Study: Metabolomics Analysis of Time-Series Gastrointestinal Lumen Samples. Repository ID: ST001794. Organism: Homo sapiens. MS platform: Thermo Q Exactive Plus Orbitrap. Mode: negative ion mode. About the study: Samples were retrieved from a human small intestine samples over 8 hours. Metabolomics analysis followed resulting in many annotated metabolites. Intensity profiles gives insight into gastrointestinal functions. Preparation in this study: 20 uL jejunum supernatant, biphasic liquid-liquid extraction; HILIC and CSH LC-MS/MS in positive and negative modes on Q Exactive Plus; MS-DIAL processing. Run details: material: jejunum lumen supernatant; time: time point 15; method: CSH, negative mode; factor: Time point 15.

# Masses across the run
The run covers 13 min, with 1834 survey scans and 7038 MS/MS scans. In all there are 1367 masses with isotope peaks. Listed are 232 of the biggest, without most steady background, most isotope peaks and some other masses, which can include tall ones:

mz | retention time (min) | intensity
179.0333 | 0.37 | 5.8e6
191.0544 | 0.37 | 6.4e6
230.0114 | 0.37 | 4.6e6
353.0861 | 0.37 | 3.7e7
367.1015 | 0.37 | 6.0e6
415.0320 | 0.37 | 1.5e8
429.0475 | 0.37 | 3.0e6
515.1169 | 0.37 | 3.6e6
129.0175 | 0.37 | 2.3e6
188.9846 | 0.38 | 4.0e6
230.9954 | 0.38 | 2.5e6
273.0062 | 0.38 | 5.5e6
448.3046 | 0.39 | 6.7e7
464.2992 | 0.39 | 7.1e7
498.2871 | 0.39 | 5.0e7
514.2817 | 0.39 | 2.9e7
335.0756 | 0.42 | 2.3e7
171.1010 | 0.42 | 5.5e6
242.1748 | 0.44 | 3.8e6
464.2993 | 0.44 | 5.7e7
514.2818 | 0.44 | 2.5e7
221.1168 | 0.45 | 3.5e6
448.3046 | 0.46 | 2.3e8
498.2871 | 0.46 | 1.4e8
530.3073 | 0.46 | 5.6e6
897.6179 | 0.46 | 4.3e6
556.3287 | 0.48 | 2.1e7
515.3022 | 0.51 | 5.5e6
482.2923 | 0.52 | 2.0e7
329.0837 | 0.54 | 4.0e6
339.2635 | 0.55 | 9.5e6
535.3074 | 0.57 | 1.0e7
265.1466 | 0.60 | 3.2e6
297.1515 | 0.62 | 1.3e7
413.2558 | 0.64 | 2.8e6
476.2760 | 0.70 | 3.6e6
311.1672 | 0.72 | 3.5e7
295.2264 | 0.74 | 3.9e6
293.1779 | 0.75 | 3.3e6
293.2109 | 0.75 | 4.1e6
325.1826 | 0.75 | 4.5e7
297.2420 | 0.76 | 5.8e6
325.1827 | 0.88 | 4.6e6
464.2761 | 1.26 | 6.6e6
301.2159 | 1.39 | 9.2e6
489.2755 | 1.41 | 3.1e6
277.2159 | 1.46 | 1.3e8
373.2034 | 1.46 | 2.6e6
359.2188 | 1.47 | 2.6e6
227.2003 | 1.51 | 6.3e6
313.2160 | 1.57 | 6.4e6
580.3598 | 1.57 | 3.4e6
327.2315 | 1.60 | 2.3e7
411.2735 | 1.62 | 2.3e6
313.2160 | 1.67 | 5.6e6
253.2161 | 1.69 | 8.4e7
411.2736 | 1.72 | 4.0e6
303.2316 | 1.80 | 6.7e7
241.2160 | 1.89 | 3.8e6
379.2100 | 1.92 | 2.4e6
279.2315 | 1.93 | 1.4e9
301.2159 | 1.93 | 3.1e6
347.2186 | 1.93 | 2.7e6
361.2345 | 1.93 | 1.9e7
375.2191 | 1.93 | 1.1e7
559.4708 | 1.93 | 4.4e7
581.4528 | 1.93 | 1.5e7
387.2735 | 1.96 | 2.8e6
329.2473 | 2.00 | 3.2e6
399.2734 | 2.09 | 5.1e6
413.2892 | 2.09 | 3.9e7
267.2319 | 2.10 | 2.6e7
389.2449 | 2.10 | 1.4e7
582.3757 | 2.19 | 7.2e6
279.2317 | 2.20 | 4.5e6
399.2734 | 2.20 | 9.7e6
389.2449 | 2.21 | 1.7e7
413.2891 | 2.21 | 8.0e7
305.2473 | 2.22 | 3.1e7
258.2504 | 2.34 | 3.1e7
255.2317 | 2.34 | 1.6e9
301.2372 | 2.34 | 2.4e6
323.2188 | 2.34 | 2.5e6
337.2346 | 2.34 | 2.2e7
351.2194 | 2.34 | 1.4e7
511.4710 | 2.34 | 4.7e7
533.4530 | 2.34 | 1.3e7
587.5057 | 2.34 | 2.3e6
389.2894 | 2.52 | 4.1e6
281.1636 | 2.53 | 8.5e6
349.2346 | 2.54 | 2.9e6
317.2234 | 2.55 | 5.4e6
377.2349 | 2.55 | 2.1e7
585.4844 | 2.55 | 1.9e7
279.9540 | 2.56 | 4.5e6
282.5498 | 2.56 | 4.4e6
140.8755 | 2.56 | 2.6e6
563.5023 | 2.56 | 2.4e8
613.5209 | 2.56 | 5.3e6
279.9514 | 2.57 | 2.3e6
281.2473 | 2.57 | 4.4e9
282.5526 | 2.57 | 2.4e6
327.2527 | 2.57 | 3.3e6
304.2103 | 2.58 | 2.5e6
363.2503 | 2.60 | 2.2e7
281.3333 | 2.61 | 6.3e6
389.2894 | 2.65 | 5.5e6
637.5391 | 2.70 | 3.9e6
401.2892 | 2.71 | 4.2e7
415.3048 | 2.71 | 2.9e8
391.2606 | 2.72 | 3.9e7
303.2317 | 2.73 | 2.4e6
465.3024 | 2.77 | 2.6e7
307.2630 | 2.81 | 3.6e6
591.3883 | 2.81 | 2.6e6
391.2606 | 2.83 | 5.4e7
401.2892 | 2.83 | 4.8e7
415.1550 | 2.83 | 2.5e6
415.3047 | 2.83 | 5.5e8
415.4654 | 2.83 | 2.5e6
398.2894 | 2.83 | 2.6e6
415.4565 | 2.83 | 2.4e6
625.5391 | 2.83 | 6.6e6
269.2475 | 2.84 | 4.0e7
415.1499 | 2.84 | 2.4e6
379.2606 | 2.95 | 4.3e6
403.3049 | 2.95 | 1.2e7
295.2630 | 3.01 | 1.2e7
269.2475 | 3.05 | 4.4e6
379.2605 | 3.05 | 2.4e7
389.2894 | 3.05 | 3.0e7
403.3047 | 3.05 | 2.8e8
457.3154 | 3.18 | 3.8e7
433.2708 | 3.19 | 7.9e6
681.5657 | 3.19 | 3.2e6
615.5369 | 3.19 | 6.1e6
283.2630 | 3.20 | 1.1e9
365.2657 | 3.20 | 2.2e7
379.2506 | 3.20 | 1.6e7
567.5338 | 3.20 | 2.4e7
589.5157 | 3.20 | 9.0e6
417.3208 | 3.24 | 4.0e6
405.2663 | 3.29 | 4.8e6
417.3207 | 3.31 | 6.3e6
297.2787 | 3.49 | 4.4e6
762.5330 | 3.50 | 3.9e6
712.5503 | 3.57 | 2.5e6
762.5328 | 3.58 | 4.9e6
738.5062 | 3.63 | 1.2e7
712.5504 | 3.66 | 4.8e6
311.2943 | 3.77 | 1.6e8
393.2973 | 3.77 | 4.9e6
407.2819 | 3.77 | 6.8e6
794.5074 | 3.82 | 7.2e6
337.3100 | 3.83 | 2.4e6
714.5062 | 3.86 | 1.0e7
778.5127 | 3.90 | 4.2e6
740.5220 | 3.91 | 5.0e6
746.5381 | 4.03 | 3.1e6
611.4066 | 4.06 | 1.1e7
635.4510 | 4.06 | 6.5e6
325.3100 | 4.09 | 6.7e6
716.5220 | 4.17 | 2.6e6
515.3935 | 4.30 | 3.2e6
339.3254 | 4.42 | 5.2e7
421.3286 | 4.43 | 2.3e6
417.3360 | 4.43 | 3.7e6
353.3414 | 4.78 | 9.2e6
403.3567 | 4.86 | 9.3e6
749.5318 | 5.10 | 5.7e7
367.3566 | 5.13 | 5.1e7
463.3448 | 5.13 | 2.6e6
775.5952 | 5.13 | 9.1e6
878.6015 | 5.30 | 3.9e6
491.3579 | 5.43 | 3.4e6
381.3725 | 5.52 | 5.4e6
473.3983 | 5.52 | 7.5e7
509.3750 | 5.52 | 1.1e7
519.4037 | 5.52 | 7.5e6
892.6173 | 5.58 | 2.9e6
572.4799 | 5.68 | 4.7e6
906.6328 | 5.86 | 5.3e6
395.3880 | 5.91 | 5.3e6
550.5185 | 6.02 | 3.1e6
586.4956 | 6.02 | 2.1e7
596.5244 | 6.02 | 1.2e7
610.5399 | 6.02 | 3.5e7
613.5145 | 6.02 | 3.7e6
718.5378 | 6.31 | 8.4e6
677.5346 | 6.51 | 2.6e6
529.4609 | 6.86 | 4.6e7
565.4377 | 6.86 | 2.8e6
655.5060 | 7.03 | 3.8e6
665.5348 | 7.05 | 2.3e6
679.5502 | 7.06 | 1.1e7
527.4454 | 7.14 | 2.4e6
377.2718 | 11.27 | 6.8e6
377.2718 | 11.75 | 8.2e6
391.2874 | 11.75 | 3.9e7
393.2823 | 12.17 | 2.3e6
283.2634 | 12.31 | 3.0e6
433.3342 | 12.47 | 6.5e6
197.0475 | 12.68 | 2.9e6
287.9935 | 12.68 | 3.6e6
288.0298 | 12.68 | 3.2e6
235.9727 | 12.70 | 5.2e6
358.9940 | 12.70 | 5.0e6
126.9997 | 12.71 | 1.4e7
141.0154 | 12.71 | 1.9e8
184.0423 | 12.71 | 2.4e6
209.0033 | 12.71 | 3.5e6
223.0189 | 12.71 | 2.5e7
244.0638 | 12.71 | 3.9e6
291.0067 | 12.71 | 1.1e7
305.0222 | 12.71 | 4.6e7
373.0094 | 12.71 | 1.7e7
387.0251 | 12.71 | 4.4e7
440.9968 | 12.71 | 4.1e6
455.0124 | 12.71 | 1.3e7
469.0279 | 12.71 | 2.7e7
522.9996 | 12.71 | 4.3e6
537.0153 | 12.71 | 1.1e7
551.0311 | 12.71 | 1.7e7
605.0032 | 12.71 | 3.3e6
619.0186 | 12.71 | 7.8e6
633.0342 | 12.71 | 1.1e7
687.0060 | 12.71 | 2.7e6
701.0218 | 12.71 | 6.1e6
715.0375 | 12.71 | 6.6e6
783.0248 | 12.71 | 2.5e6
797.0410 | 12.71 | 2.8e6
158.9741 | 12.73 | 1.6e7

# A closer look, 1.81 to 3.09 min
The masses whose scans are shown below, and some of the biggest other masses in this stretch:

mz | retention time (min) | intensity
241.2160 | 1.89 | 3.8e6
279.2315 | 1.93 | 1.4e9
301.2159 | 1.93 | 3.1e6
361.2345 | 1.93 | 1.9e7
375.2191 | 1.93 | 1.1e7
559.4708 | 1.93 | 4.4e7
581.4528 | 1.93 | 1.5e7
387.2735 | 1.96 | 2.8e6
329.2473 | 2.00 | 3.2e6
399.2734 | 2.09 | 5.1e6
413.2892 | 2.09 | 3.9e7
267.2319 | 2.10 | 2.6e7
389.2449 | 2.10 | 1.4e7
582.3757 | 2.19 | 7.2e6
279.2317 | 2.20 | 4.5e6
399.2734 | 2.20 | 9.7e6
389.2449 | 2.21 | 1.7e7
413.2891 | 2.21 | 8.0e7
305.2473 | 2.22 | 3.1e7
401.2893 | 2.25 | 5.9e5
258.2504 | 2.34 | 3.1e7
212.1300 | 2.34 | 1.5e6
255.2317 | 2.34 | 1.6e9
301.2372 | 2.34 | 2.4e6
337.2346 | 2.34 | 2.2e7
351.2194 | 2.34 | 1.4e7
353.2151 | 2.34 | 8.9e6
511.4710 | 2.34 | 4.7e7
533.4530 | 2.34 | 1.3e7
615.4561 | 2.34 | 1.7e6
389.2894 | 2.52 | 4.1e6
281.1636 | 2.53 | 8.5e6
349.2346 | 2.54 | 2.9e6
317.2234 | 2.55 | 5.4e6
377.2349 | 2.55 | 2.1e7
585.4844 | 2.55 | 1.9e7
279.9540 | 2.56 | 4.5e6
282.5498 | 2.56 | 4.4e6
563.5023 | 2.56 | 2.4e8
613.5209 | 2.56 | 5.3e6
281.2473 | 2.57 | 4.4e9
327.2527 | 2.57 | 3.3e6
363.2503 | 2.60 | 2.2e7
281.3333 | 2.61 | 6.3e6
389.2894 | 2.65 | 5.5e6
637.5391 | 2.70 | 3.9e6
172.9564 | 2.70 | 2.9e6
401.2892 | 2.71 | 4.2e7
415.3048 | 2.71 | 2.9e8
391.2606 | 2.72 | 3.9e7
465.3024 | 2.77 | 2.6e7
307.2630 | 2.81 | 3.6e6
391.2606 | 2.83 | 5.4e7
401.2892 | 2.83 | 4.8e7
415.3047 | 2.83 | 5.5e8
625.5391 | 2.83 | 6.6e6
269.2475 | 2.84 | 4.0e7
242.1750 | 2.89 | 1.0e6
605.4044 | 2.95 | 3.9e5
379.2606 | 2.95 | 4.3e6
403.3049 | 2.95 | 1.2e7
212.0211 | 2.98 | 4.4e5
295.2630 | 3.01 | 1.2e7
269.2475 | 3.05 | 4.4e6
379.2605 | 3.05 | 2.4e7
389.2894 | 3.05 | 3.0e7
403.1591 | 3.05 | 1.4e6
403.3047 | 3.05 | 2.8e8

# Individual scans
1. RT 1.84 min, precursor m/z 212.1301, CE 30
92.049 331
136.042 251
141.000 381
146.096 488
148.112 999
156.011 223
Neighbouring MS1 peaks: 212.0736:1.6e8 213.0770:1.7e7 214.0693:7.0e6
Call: No formula scored well. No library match. The spectrum may be mixed.

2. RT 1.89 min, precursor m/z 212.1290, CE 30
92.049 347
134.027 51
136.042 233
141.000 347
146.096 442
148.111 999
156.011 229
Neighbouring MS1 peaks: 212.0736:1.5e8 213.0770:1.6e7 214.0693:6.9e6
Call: No formula scored well. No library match. The spectrum may be mixed.

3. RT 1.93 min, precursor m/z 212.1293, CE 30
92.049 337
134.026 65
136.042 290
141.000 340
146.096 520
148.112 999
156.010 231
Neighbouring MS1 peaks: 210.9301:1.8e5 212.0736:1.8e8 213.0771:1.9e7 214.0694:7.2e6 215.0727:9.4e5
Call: No formula scored well. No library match. The spectrum may be mixed.

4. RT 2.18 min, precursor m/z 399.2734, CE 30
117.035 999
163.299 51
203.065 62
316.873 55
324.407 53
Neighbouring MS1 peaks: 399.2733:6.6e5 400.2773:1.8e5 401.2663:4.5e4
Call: Tentatively the lipid MG 18:2 (C21H38O4, [M+HCOO]-). A better scan would help confirm this. Confidence 0.55.
Peaks: m/z 117.035 C8H5O-

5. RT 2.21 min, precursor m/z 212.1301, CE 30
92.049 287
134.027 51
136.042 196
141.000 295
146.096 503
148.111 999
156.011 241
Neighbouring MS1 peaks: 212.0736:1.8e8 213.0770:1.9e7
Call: No formula scored well. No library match. The spectrum may be mixed.

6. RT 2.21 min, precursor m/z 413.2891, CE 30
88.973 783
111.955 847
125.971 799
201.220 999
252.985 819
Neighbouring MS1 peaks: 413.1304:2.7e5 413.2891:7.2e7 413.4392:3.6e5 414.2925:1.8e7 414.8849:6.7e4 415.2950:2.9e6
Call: Elutes with scan 4, and together they fit one molecule, C21H38O4, as [M+HCOO]- there and [M+CH3COO]- here. The ion is then C23H41O6-.

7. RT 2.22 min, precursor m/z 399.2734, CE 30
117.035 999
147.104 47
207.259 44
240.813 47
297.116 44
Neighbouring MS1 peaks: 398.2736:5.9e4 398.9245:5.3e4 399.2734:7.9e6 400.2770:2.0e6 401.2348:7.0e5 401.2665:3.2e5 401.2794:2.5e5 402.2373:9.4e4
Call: Tentatively the lipid MG 18:2 (C21H38O4, [M+HCOO]-). A better scan would help confirm this. Confidence 0.55.
Peaks: m/z 117.035 C8H5O-

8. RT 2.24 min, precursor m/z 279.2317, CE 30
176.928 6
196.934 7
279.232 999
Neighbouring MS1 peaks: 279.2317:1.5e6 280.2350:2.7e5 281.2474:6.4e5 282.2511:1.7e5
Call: Best ion formula, uncertain: C18H31O2-. A better scan would help confirm this.

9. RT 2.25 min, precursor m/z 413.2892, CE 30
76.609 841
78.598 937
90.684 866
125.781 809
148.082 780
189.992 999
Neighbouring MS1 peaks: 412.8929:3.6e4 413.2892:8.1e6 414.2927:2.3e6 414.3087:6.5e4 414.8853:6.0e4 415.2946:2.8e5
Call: Elutes with scan 4, and together they fit one molecule, C21H38O4, as [M+HCOO]- there and [M+CH3COO]- here. That would make the ion C23H41O6-.

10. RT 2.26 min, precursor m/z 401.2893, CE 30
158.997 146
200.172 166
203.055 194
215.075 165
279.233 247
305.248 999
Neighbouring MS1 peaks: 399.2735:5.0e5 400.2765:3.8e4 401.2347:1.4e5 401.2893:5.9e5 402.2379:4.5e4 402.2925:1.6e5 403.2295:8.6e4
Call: Best ion formula, uncertain: C22H41O6-. Confidence 0.86.
Peaks: m/z 305.248 C20H33O2-; m/z 203.055 C8H11O6-

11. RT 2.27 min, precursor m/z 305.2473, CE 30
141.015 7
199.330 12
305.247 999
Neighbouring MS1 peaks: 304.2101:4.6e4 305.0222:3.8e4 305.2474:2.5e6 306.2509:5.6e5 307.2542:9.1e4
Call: Ion formula C20H33O2-; adduct and structure open. A better scan would help confirm this.

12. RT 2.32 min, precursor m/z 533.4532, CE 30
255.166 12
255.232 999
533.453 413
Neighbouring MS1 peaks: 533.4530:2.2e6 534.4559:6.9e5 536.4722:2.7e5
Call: Ion formula C32H62NaO4-; adduct and structure open. Another ion of the same compound would help confirm this. Confidence 0.93.
Peaks: m/z 533.453 precursor; m/z 255.232 C16H31O2-

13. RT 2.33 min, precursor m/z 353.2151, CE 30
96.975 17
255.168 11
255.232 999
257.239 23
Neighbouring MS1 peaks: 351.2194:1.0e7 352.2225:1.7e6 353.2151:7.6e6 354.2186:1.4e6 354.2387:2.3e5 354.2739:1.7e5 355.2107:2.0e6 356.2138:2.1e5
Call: Best ion formula, uncertain: C20H31O5-. The selected precursor is its M+2 isotope peak.

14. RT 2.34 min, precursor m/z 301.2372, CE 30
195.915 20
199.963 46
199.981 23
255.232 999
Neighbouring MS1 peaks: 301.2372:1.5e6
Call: Ion formula C17H33O4-; adduct and structure open. Confidence 1.00. Class: Fatty Acyls.
Peaks: m/z 255.232 C16H31O2- loss of CH2O2

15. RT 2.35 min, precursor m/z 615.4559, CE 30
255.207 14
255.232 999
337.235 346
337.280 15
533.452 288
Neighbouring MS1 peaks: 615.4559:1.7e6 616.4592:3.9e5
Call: Tentative formulas, best first: C33H63N2O8- 0.50. If right, neutral C33H64N2O8, [M-H]-. Assuming C33H63N2O8-: assigned ions: 533.452 C29H61N2O6-, 337.235 C20H33O4-, 255.232 C16H31O2-. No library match.

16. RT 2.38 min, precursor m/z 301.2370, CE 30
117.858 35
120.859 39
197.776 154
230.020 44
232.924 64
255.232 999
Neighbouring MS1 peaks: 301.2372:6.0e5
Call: Ion formula C17H33O4-; adduct and structure open. Confidence 1.00.
Peaks: m/z 255.232 C16H31O2- loss of CH2O2

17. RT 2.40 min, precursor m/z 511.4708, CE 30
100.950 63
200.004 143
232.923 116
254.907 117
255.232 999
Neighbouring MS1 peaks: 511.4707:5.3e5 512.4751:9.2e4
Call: Appears at about the same time as scan 14, and together they fit one molecule, C16H32O2, as [M+HCOO]- there and [2M-H]- here. So this ion is probably C32H63O4-.
Peaks: m/z 255.232 C16H31O2-

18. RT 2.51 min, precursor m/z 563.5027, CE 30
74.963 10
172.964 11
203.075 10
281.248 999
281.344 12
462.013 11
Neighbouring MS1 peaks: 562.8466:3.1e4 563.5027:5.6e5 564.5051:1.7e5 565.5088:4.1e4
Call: Ion formula C36H67O4-; adduct and structure open. Confidence 0.94.
Peaks: m/z 281.248 C18H33O2-

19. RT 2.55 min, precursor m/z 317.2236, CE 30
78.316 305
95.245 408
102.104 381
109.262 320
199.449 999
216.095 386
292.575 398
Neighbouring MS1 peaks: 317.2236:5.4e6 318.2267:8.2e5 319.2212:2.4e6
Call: Best ion formula, uncertain: C18H34ClO2-. Another ion of the same compound would help confirm this. Some main peaks are unassigned, so the spectrum may be mixed.

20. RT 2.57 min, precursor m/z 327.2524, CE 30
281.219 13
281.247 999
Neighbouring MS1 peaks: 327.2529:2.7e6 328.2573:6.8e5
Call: Ion formula C19H35O4-; adduct and structure open. Confidence 1.00.
Peaks: m/z 281.247 C18H33O2- loss of CH2O2

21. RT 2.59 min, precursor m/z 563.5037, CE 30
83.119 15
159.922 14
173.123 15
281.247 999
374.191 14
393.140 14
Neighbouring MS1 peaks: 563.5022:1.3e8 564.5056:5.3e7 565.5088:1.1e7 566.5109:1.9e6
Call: Appears at about the same time as scan 19, and together they fit one molecule, C18H34O2, as [M+Cl]- there and [2M-H]- here. That would make the ion C36H67O4-.
Peaks: m/z 281.247 C18H33O2-

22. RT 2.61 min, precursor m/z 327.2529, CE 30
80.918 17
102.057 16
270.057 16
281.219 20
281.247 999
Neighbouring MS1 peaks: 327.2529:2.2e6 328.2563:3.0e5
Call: Ion formula C19H35O4-; adduct and structure open. Confidence 1.00.
Peaks: m/z 281.247 C18H33O2- loss of CH2O2

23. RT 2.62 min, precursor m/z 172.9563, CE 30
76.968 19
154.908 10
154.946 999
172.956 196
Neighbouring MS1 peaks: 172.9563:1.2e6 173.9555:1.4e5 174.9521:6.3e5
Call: Ion formula C7H3Cl2O-; adduct and structure open. Possibly formed in the source. Confidence 0.95.

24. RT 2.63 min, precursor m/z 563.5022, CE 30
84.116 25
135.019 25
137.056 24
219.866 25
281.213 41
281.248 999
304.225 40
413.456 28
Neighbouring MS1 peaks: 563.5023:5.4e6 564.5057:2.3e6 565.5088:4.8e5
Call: Elutes with scan 19, and the two masses fit one molecule, C18H34O2, as [M+Cl]- there and [2M-H]- here. That would make the ion C36H67O4-.
Peaks: m/z 281.248 C18H33O2-

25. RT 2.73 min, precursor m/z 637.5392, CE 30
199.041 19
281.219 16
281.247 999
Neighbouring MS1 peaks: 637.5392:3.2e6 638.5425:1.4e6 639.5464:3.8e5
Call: Ion formula C39H73O6-; adduct and structure open. Confidence 0.97.
Peaks: m/z 281.247 C18H33O2-

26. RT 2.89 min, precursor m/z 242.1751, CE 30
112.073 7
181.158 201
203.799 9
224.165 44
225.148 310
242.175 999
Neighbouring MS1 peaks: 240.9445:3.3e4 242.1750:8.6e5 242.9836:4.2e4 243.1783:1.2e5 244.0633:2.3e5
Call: C13H24NO3-; most likely C13H25NO3 as [M-H]-. No structure assigned. Confidence 1.00.
Peaks: m/z 242.175 precursor; m/z 225.148 C13H21O3- loss of NH3; m/z 224.165 C13H22NO2- loss of H2O; m/z 181.158 C12H21O- loss of CH3NO2
Ranked candidates for C13H25NO3 [M-H]-: 13-amino-13-oxotridecanoic acid, NC(=O)CCCCCCCCCCCC(=O)O (in silico) 17%; not listed 83%

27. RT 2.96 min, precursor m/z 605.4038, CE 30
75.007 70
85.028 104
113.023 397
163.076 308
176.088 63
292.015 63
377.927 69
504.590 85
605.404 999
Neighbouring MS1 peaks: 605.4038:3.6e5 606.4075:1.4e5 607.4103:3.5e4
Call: C35H57O8-; most likely C35H58O8 as [M-H]-. No structure assigned. Confidence 0.93.
Peaks: m/z 605.404 precursor; m/z 163.076 C10H11O2-; m/z 113.023 C5H5O3-; m/z 85.028 C4H5O2-
Ranked candidates for C35H58O8 [M-H]-: Cc1c(C)c2c(c(C)c1OC1OC(C(=O)O)C(O)C(O)C1O)CCC(C)(CCCC(C)CCCC(C)CCCC(C)C)O2 (in silico) 18%; not listed 82%

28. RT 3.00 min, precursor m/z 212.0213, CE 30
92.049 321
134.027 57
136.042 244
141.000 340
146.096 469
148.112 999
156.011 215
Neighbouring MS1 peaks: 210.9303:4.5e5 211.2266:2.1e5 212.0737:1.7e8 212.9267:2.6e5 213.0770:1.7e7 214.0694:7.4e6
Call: No formula scored well. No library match. The spectrum may be mixed.

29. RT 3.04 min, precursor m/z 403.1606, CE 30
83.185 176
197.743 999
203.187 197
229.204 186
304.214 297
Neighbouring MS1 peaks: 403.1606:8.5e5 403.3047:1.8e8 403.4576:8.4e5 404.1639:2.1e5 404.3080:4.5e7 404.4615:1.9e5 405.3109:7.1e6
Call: Best ion formula, uncertain: C19H23N4O6-. Some main peaks are unassigned, so the spectrum may be mixed. The spectrum may be mixed.

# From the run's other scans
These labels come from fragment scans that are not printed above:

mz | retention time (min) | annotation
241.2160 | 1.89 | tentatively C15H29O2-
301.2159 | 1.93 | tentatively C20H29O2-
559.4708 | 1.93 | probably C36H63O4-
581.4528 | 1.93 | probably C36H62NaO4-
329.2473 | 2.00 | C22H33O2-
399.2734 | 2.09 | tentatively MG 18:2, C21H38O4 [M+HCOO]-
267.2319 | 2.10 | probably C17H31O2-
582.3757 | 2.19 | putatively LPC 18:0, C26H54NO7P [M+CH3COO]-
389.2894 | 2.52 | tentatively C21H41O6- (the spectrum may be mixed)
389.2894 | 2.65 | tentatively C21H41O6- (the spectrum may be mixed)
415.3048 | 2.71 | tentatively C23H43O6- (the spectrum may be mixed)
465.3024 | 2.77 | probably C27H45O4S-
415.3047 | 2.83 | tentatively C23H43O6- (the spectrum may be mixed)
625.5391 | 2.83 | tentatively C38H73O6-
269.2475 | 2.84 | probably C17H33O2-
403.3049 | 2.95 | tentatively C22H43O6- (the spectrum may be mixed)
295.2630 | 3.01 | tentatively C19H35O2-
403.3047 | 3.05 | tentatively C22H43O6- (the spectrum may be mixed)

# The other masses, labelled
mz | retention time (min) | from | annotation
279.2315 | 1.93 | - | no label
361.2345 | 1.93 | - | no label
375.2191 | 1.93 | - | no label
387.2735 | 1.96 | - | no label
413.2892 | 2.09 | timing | probably [M+CH3COO]- of the molecule that gives 399.2734 (tentatively MG 18:2)
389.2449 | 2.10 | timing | probably [M+Cl]- of the molecule that gives 399.2734 (tentatively MG 18:2)
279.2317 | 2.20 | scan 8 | tentatively C18H31O2-
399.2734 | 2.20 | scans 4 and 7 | tentatively MG 18:2, C21H38O4 [M+HCOO]-
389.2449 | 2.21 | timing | probably [M+Cl]- of the molecule that gives 399.2734 (tentatively MG 18:2)
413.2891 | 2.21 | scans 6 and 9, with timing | probably [M+CH3COO]- of the molecule that gives 399.2734 (tentatively MG 18:2)
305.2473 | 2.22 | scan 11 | probably C20H33O2-
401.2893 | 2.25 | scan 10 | tentatively C22H41O6-
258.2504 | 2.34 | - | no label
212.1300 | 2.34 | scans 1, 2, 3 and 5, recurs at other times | no label (perhaps background, or a peak's tail)
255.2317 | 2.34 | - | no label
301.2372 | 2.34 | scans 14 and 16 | C17H33O4-, which with 337.2346, 511.4710 and 533.4530 fits [M+HCOO]- of C16H32O2
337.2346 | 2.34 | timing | probably [M-H+CH3COONa]- of the molecule that gives 301.2372 (C16H32O2)
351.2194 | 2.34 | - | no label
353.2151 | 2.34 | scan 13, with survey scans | probably an isotope peak of 351.2194
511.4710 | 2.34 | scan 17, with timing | probably [2M-H]- of the molecule that gives 301.2372 (C16H32O2)
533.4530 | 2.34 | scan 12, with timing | probably [2M+Na-2H]- of the molecule that gives 301.2372 (C16H32O2)
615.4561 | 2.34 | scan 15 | no label
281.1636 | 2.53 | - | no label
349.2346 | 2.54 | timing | probably [M-H+HCOONa]- of the molecule that gives 317.2234 (tentatively C18H34O2)
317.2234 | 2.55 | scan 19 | tentatively C18H34ClO2- (the spectrum may be mixed), which with 281.2473, 349.2346 and 563.5023 fits [M+Cl]- of C18H34O2
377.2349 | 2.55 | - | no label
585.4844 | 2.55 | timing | probably [2M+Na-2H]- of the molecule that gives 327.2527 (C18H34O2)
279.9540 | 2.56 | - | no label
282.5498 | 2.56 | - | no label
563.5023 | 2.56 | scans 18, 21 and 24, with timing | probably [2M-H]- of the molecule that gives 317.2234 (tentatively C18H34O2)
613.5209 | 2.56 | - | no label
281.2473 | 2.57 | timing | probably [M-H]- of the molecule that gives 317.2234 (tentatively C18H34O2)
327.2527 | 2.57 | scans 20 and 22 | C19H35O4-, which with 585.4844 fits [M+HCOO]- of C18H34O2
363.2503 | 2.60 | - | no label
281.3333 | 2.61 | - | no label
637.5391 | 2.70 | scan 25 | C39H73O6-
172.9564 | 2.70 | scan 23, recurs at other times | probably C7H3Cl2O- (perhaps background, or a peak's tail)
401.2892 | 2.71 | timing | probably [M+HCOO]- of the molecule that gives 415.3048 (tentatively C21H40O4)
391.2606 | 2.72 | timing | probably [M+Cl]- of the molecule that gives 415.3048 (tentatively C21H40O4)
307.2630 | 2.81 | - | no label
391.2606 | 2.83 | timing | probably [M+Cl]- of the molecule that gives 415.3047 (tentatively C21H40O4)
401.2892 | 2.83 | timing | probably [M+HCOO]- of the molecule that gives 415.3047 (tentatively C21H40O4)
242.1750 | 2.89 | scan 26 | probably C13H25NO3 [M-H]-
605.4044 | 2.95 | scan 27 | probably C35H58O8 [M-H]-
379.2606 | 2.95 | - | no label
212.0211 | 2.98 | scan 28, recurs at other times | no label (perhaps background, or a peak's tail)
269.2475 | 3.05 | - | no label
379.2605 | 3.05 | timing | probably [M+Cl]- of the molecule that gives 403.3047 (tentatively C20H40O4)
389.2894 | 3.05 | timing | probably [M+HCOO]- of the molecule that gives 403.3047 (tentatively C20H40O4)
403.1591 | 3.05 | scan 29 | tentatively C19H23N4O6- (the spectrum may be mixed)

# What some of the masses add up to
- At 2.09 min, 3 masses probably come from one molecule, tentatively MG 18:2 (C21H38O4): 399.2734 [M+HCOO]-, 413.2892 [M+CH3COO]- and 389.2449 [M+Cl]-.
- At 2.20 min, 3 masses probably come from one molecule, tentatively MG 18:2 (C21H38O4): 399.2734 [M+HCOO]-, 413.2891 [M+CH3COO]- and 389.2449 [M+Cl]-.
- At 2.34 min, 4 masses probably come from one molecule, C16H32O2: 301.2372 [M+HCOO]-, 337.2346 [M-H+CH3COONa]-, 511.4710 [2M-H]- and 533.4530 [2M+Na-2H]-.
- At 2.55 min, 4 masses probably come from one molecule, C18H34O2: 317.2234 [M+Cl]-, 281.2473 [M-H]-, 349.2346 [M-H+HCOONa]- and 563.5023 [2M-H]-.
- At 2.57 min, 2 masses probably come from one molecule, C18H34O2: 327.2527 [M+HCOO]- and 585.4844 [2M+Na-2H]-.
- At 2.71 min, 3 masses probably come from one molecule, C21H40O4: 415.3048 [M+CH3COO]-, 401.2892 [M+HCOO]- and 391.2606 [M+Cl]-.
- At 2.83 min, 3 masses probably come from one molecule, C21H40O4: 415.3047 [M+CH3COO]-, 401.2892 [M+HCOO]- and 391.2606 [M+Cl]-.
- At 3.05 min, 3 masses probably come from one molecule, C20H40O4: 403.3047 [M+CH3COO]-, 389.2894 [M+HCOO]- and 379.2605 [M+Cl]-.